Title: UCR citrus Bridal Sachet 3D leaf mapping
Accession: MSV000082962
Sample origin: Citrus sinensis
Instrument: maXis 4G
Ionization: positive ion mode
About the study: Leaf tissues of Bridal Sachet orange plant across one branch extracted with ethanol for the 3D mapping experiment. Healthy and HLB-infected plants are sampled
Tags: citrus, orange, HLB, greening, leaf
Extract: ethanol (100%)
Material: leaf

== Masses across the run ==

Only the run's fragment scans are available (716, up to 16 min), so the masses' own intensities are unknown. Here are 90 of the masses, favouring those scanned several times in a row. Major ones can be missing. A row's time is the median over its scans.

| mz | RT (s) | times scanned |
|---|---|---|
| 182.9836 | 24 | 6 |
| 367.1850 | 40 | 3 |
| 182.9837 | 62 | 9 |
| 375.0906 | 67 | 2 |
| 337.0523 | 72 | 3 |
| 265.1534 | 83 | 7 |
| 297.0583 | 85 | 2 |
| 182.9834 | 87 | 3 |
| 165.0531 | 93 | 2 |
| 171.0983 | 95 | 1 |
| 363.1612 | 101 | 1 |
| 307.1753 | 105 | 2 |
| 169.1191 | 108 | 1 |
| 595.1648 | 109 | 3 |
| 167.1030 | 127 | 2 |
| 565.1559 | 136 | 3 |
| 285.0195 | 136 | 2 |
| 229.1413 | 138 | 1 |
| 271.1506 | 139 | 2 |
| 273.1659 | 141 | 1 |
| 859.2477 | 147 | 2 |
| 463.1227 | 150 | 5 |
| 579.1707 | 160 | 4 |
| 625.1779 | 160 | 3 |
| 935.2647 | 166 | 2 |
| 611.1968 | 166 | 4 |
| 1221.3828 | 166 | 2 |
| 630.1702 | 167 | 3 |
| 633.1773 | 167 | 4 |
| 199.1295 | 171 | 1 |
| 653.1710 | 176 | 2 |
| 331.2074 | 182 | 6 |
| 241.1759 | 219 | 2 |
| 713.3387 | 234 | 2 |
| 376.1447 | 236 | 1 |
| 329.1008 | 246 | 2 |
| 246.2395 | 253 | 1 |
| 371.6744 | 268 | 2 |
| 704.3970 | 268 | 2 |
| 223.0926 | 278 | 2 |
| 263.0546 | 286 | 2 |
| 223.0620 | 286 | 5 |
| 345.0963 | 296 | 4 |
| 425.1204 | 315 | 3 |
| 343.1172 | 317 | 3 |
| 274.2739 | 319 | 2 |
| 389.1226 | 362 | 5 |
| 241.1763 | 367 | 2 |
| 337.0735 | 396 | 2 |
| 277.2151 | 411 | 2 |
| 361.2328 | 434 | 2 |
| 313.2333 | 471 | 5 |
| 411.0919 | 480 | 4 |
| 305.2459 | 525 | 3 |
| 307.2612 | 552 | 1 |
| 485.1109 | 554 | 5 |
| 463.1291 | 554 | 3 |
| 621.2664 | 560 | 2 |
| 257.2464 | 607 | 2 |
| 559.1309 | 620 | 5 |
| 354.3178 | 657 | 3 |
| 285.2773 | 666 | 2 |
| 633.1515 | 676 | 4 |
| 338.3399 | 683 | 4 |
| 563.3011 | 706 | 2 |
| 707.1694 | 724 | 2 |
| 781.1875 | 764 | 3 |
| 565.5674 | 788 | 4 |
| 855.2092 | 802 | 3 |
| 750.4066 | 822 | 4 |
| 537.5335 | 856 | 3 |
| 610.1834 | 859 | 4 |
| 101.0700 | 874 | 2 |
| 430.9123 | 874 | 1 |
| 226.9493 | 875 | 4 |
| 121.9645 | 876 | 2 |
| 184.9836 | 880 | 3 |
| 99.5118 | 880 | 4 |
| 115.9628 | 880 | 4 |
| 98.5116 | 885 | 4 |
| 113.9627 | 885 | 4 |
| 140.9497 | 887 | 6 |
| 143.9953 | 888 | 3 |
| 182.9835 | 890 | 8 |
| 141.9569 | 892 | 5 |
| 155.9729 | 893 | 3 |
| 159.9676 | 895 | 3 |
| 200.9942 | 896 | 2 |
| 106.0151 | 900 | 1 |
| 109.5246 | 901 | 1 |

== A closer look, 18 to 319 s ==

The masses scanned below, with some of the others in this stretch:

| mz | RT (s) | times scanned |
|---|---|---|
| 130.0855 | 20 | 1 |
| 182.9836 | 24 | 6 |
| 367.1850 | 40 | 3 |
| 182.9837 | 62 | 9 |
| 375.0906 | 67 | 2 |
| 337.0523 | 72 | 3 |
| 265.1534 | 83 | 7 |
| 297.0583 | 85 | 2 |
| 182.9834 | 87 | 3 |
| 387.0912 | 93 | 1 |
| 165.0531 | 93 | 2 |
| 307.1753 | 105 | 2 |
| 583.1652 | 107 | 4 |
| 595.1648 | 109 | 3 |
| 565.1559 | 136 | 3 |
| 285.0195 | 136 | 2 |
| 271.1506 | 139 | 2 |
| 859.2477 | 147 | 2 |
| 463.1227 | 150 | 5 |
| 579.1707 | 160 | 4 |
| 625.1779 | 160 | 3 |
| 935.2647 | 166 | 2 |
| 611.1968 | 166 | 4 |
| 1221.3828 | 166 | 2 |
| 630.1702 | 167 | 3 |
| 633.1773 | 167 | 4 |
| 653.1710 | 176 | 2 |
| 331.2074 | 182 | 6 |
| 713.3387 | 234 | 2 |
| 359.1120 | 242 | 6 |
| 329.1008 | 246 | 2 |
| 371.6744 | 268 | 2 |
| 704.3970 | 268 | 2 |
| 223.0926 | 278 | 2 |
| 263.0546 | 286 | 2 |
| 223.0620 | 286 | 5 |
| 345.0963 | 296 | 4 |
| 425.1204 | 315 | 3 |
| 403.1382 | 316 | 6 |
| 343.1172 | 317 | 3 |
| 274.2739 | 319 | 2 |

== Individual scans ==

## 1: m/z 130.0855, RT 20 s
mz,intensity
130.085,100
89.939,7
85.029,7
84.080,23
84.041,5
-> Likely formula C6H11NO2 ([M+H]+, ion C6H12NO2+). Class: Carboxylic acids and derivatives.
Assigned peaks: 84.080 C5H10N+ (CH2O2 lost) | 85.029 C4H5O2+ (C2H7N lost) | 130.085 C6H12NO2+ precursor
Structure candidates for C6H11NO2 [M+H]+, most likely first: 0.32 cycloleucine, NC1(C(=O)O)CCCC1 | 0.68 other

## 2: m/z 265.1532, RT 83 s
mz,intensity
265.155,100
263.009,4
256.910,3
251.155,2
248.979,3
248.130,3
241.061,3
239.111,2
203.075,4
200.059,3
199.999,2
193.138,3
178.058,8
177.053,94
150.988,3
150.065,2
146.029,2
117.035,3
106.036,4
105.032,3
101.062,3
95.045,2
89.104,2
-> [M+H]+ of C14H20N2O3; probably Feruloylputrescine, COc1cc(C=CC(=O)NCCCCN)ccc1O or a near isomer.
Assigned peaks: 177.053 C10H9O3+ (C4H12N2 lost) | 265.155 C14H21N2O3+ precursor
Structure candidates for C14H20N2O3 [M+H]+, most likely first: 0.44 Feruloylputrescine, COc1cc(C=CC(=O)NCCCCN)ccc1O | 0.21 COc1ccc(C=CC(=O)NCCCCN)cc1O | 0.35 other

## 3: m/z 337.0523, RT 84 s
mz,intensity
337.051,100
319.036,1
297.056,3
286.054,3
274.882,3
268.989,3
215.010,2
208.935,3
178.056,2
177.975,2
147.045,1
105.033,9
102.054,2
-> Likely formula C13H14O9 ([M+Na]+, ion C13H14NaO9+). Another ion of the same compound would help confirm this.
Assigned peaks: 105.033 C7H5O+ | 147.045 C9H7O2+ | 268.989 C8H6NaO9+ (C5H8 lost) | 337.051 C13H14NaO9+ precursor

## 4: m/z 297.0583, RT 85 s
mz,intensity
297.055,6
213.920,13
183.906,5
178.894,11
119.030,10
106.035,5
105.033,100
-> Likely formula C13H12O8 ([M+H]+, ion C13H13O8+). This scan alone may not settle the call.
Assigned peaks: 105.033 C7H5O+
Structure candidates for C13H12O8 [M+H]+, most likely first: 0.08 2-(2-benzoyloxy-2-oxoethyl)-2-hydroxybutanedioic acid, O=C(O)CC(O)(CC(=O)OC(=O)c1ccccc1)C(=O)O | 0.05 2-benzoyloxypropane-1,2,3-tricarboxylic acid, O=C(O)CC(CC(=O)O)(OC(=O)c1ccccc1)C(=O)O | 0.87 other

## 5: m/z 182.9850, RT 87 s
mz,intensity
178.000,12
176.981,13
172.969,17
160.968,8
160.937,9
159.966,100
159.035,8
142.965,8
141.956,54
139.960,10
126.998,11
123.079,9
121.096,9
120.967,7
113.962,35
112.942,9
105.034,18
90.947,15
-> Reads as inorganic or metal-containing ion. This scan alone may not settle the call.

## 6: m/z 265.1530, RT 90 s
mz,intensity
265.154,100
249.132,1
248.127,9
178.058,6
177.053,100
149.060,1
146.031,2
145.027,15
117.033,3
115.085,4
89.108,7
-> Putatively Feruloylputrescine (C14H20N2O3, [M+H]+): COc1cc(C=CC(=O)NCCCCN)ccc1O. Belongs to Cinnamic acids and derivatives.
Assigned peaks: 89.108 C4H13N2+ | 115.085 C5H11N2O+ | 117.033 C8H5O+ | 145.027 C9H5O2+ | 149.060 C9H9O2+ | 177.053 C10H9O3+ feruloyl acylium | 248.127 C14H18NO3+ (NH3 lost) | 265.154 C14H21N2O3+ precursor

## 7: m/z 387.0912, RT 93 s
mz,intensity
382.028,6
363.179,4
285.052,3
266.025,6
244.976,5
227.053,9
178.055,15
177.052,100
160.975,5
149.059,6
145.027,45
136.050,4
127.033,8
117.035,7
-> Likely formula C16H18O11 ([M+H]+, ion C16H19O11+).
Assigned peaks: 145.027 C9H5O2+ | 149.059 C9H9O2+ | 177.052 C10H9O3+ | 227.053 C10H11O6+

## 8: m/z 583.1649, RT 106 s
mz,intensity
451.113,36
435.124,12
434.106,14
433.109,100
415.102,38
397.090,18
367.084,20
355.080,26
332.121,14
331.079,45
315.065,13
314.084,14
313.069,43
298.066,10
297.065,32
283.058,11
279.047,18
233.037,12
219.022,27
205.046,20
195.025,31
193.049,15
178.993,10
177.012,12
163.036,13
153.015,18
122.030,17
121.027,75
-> Composition C26H31O15+; not identified further.
Assigned peaks: 121.027 C7H5O2+ | 193.049 C10H9O4+ | 279.047 C13H11O7+ | 283.058 C16H11O5+ | 313.069 C17H13O6+ | 315.065 C20H11O4+ | 331.079 C17H15O7+ | 355.080 C19H15O7+ | 367.084 C13H19O12+ | 415.102 C21H19O9+ | 433.109 C21H21O10+ | 435.124 C21H23O10+

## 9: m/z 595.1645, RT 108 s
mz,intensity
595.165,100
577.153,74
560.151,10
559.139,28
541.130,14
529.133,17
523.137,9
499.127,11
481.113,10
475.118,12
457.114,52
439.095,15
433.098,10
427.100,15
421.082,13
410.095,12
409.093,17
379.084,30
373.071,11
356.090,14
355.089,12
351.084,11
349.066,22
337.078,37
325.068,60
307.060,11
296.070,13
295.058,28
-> Formula C27H30O15, ion [M+H]+. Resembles Vicenin 2 (OC1C(c2c(O)c(C3OC(CO)C(O)C(O)C3O)c(O)c3c(=O)cc(-c4ccc(O)cc4)oc23)OC(CO)C(O)C1O) but not peak for peak; possibly an isomer.
Assigned peaks: 295.058 C17H11O5+ | 307.060 C18H11O5+ | 325.068 C18H13O6+ | 351.084 C20H15O6+ | 379.084 C14H19O12+ | 409.093 C15H21O13+ | 427.100 C22H19O9+ | 475.118 C23H23O11+ | 529.133 C26H25O12+ | 541.130 C27H25O12+ (3 H2O lost) | 559.139 C27H27O13+ (2 H2O lost) | 577.153 C27H29O14+ (H2O lost) | 595.165 C27H31O15+ precursor

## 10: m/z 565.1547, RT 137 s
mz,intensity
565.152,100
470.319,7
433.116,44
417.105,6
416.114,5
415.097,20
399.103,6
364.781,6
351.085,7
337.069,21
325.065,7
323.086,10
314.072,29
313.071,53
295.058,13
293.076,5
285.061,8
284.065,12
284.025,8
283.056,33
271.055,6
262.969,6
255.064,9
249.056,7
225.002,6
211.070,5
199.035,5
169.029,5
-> Likely formula C26H28O14 ([M+H]+, ion C26H29O14+).
Assigned peaks: 225.002 C9H5O7+ | 255.064 C15H11O4+ | 295.058 C17H11O5+ | 313.071 C17H13O6+ | 337.069 C19H13O6+ | 351.085 C20H15O6+ | 399.103 C21H19O8+ | 415.097 C21H19O9+ | 417.105 C17H21O12+ | 565.152 C26H29O14+ precursor
Structure candidates for C26H28O14 [M+H]+, most likely first: 0.08 O=c1c(-c2ccc(O)cc2)coc2c(C3OC(COC4OCC(O)C(O)C4O)C(O)C(O)C3O)c(O)cc(O)c12 (in silico) | 0.04 O=c1cc(-c2ccc(O)cc2)oc2c(C3OC(CO)C(O)C(O)C3OC3OC(CO)C(O)C3O)c(O)cc(O)c12 | 0.88 other

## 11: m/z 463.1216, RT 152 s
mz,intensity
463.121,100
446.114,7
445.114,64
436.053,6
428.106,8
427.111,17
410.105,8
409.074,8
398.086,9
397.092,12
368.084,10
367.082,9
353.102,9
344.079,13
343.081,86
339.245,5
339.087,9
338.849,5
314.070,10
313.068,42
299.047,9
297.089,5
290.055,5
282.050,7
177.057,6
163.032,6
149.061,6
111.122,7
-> Composition C22H23O11+; not identified further. Class: Flavonoids.
Assigned peaks: 149.061 C9H9O2+ | 297.089 C21H13O2+ | 313.068 C17H13O6+ | 339.087 C19H15O6+ | 343.081 C18H15O7+ | 353.102 C20H17O6+ | 367.082 C20H15O7+ | 397.092 C21H17O8+ | 409.074 C18H17O11+ (C4H6 lost) | 445.114 C22H21O10+ (H2O lost) | 463.121 C22H23O11+ precursor

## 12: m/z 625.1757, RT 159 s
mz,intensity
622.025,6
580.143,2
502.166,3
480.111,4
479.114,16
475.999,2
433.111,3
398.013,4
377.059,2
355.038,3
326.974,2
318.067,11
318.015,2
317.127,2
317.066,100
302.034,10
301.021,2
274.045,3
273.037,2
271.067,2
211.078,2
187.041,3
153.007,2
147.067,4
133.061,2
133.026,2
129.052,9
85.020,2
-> Composition C28H33O16+; not identified further.
Assigned peaks: 317.066 C16H13O7+ | 479.114 C22H23O12+

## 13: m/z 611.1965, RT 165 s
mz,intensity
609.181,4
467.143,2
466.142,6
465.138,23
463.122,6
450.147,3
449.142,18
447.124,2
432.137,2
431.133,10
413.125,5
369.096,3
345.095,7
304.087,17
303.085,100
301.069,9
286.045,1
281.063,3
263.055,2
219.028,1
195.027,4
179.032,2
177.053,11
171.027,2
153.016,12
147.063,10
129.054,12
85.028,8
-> Putatively Hesperidin (C28H34O15, [M+H]+): COc1ccc(C2CC(=O)c3c(O)cc(OC4OC(COC5OC(C)C(O)C(O)C5O)C(O)C(O)C4O)cc3O2)cc1O Could also be Neohesperidin (COc1ccc(C2CC(=O)c3c(O)cc(OC4OC(CO)C(O)C(O)C4OC4OC(C)C(O)C(O)C4O)cc3O2)cc1O). Compound class: Flavonoids.
Assigned peaks: 85.028 C4H5O2+ | 129.054 C6H9O3+ | 147.063 C6H11O4+ | 177.053 C10H9O3+ | 179.032 C9H7O4+ | 195.027 C9H7O5+ | 219.028 C11H7O5+ | 263.055 C13H11O6+ | 303.085 C16H15O6+ | 345.095 C18H17O7+ | 369.096 C20H17O7+ | 431.133 C22H23O9+ | 447.124 C22H23O10+ | 449.142 C22H25O10+ | 465.138 C22H25O11+

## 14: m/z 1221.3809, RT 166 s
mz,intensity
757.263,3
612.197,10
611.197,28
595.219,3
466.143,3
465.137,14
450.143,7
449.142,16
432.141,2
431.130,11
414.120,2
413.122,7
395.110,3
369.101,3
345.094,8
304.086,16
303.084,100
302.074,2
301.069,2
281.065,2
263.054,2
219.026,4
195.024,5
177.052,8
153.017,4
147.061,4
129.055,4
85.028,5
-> Comes out with scan 13, and together they fit one molecule, C28H34O15, as [M+H]+ there and [2M+H]+ here. The ion is then C56H69O30+.
Assigned peaks: 85.028 C4H5O2+ | 129.055 C6H9O3+ | 177.052 C10H9O3+ | 219.026 C11H7O5+ | 303.084 C16H15O6+ | 345.094 C18H17O7+ | 413.122 C22H21O8+ | 449.142 C22H25O10+ | 465.137 C22H25O11+

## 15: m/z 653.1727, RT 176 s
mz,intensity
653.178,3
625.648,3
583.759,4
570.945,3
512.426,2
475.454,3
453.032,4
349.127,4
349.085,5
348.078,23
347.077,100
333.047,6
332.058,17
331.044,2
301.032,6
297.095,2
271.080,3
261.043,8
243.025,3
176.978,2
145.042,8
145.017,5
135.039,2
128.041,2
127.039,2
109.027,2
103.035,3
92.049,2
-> Likely formula C29H32O17 ([M+H]+, ion C29H33O17+).
Assigned peaks: 261.043 C6H13O11+ | 301.032 C15H9O7+ | 347.077 C17H15O8+ | 349.085 C24H13O3+
Structure candidates for C29H32O17 [M+H]+, most likely first: 0.29 COc1cc(-c2oc3c(OC)c(O)cc(O)c3c(=O)c2OC2OC(COC(=O)CC(C)(O)CC(=O)O)C(O)C(O)C2O)ccc1O | 0.07 COc1cc(-c2oc3cc(O)c(OC)c(O)c3c(=O)c2OC2OC(COC(=O)CC(C)(O)CC(=O)O)C(O)C(O)C2O)ccc1O (in silico) | 0.64 other

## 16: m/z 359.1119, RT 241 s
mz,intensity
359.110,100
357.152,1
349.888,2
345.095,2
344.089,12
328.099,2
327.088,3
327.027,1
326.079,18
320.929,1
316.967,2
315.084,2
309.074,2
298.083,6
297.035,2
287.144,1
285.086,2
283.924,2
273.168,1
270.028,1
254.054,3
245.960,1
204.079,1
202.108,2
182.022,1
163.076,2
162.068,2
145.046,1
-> [M+H]+ of C19H18O7; a weak lead is COc1ccc(-c2coc3cc(OC)c(O)c(OC)c3c2=O)cc1OC or something close to it.
Assigned peaks: 163.076 C10H11O2+ | 309.074 C18H13O5+ | 315.084 C17H15O6+ (C2H4O lost) | 327.088 C18H15O6+ (CH4O lost) | 359.110 C19H19O7+ precursor
Structure candidates for C19H18O7 [M+H]+, most likely first: 0.25 COc1ccc(-c2coc3cc(OC)c(O)c(OC)c3c2=O)cc1OC | 0.21 Belamcandin, COc1ccc(-c2coc3cc(OC)c(OC)c(O)c3c2=O)cc1OC | 0.05 COc1ccc(-c2coc3cc(O)c(OC)c(OC)c3c2=O)cc1OC (in silico) | 0.49 other

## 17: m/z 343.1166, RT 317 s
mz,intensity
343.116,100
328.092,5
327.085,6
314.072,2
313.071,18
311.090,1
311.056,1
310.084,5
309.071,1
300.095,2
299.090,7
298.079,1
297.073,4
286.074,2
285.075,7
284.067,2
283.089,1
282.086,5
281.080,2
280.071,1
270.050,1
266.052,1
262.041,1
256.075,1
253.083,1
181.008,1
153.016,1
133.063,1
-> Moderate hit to Scutellarein tetramethyl ether, COc1ccc(-c2cc(=O)c3c(OC)c(OC)c(OC)cc3o2)cc1; C19H18O6 as [M+H]+. The formula is firmer than the structure.
Assigned peaks: 133.063 C9H9O+ | 253.083 C16H13O3+ (C3H6O3 lost) | 281.080 C17H13O4+ (C2H6O2 lost) | 285.075 C16H13O5+ (C3H6O lost) | 297.073 C17H13O5+ (C2H6O lost) | 299.090 C17H15O5+ (C2H4O lost) | 311.090 C18H15O5+ (CH4O lost) | 313.071 C17H13O6+ (C2H6 lost) | 327.085 C18H15O6+ (CH4 lost) | 343.116 C19H19O6+ precursor

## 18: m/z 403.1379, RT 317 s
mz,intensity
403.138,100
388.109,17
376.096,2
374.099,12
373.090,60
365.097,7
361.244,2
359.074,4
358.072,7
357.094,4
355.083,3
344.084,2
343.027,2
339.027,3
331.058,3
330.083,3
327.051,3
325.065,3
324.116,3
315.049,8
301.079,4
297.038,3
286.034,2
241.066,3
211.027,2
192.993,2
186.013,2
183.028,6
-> Likely formula C21H22O8 ([M+H]+, ion C21H23O8+). Class: Flavonoids.
Assigned peaks: 183.028 C8H7O5+ | 315.049 C16H11O7+ (C5H12O lost) | 357.094 C19H17O7+ (C2H6O lost) | 359.074 C18H15O8+ (C3H8 lost) | 373.090 C19H17O8+ (C2H6 lost) | 403.138 C21H23O8+ precursor
Structure candidates for C21H22O8 [M+H]+, most likely first: 0.11 Nobiletin, COc1ccc(-c2cc(=O)c3c(OC)c(OC)c(OC)c(OC)c3o2)cc1OC | 0.08 COc1ccc(OC)c(-c2cc(=O)c3c(OC)c(OC)c(OC)c(OC)c3o2)c1 | 0.81 other

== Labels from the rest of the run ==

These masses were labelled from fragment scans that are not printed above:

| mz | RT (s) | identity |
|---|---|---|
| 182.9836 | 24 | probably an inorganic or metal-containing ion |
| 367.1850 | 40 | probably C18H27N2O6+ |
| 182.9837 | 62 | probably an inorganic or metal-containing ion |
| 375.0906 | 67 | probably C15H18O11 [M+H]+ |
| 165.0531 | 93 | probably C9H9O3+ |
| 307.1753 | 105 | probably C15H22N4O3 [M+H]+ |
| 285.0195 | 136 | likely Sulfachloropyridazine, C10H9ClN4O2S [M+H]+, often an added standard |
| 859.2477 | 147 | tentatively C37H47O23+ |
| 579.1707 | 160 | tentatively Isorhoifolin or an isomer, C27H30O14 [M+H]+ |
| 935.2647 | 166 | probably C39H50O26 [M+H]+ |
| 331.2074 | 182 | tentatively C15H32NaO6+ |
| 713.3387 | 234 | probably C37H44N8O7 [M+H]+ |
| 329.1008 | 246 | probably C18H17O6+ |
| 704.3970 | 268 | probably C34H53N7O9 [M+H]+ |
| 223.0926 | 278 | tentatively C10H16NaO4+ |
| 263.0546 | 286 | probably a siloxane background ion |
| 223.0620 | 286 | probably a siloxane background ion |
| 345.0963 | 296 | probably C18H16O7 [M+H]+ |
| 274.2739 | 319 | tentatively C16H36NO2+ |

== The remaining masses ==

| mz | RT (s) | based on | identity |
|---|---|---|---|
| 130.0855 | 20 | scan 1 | probably C6H11NO2 [M+H]+ |
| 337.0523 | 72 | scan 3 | probably C13H14O9 [M+Na]+ |
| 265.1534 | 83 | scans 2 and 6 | likely Feruloylputrescine or an isomer, C14H20N2O3 [M+H]+ |
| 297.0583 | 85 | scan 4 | probably C13H12O8 [M+H]+ |
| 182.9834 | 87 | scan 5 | probably an inorganic or metal-containing ion |
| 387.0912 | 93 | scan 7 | probably C16H18O11 [M+H]+ |
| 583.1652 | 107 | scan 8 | C26H31O15+ |
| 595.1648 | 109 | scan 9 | tentatively Vicenin 2 or an isomer, C27H30O15 [M+H]+ |
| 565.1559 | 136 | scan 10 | probably C26H28O14 [M+H]+ |
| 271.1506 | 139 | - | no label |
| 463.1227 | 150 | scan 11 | C22H23O11+ |
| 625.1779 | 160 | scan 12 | C28H33O16+ |
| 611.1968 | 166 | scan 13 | putatively Hesperidin or an isomer, C28H34O15 [M+H]+ |
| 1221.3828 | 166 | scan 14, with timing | probably [2M+H]+ of the molecule that gives 611.1968 (putatively Hesperidin or an isomer) |
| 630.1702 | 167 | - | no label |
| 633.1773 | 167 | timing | probably [M+Na]+ of the molecule that gives 611.1968 (putatively Hesperidin or an isomer) |
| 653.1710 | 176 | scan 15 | probably C29H32O17 [M+H]+ |
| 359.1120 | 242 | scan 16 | tentatively COc1ccc(-c2coc3cc(OC)c(O)c(OC)c3c2=O)cc1OC or an isomer, C19H18O7 [M+H]+ |
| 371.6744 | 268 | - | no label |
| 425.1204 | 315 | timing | probably [M+Na]+ of the molecule that gives 403.1382 (C21H22O8) |
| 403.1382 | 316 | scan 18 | probably C21H22O8 [M+H]+ |
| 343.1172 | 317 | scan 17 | tentatively Scutellarein tetramethyl ether or an isomer, C19H18O6 [M+H]+ |

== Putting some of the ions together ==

- At 166 s, 3 masses probably come from one molecule, putatively Hesperidin or an isomer (C28H34O15): 611.1968 [M+H]+, 633.1773 [M+Na]+ and 1221.3828 [2M+H]+.
- At 316 s, 2 masses probably come from one molecule, C21H22O8: 403.1382 [M+H]+ and 425.1204 [M+Na]+.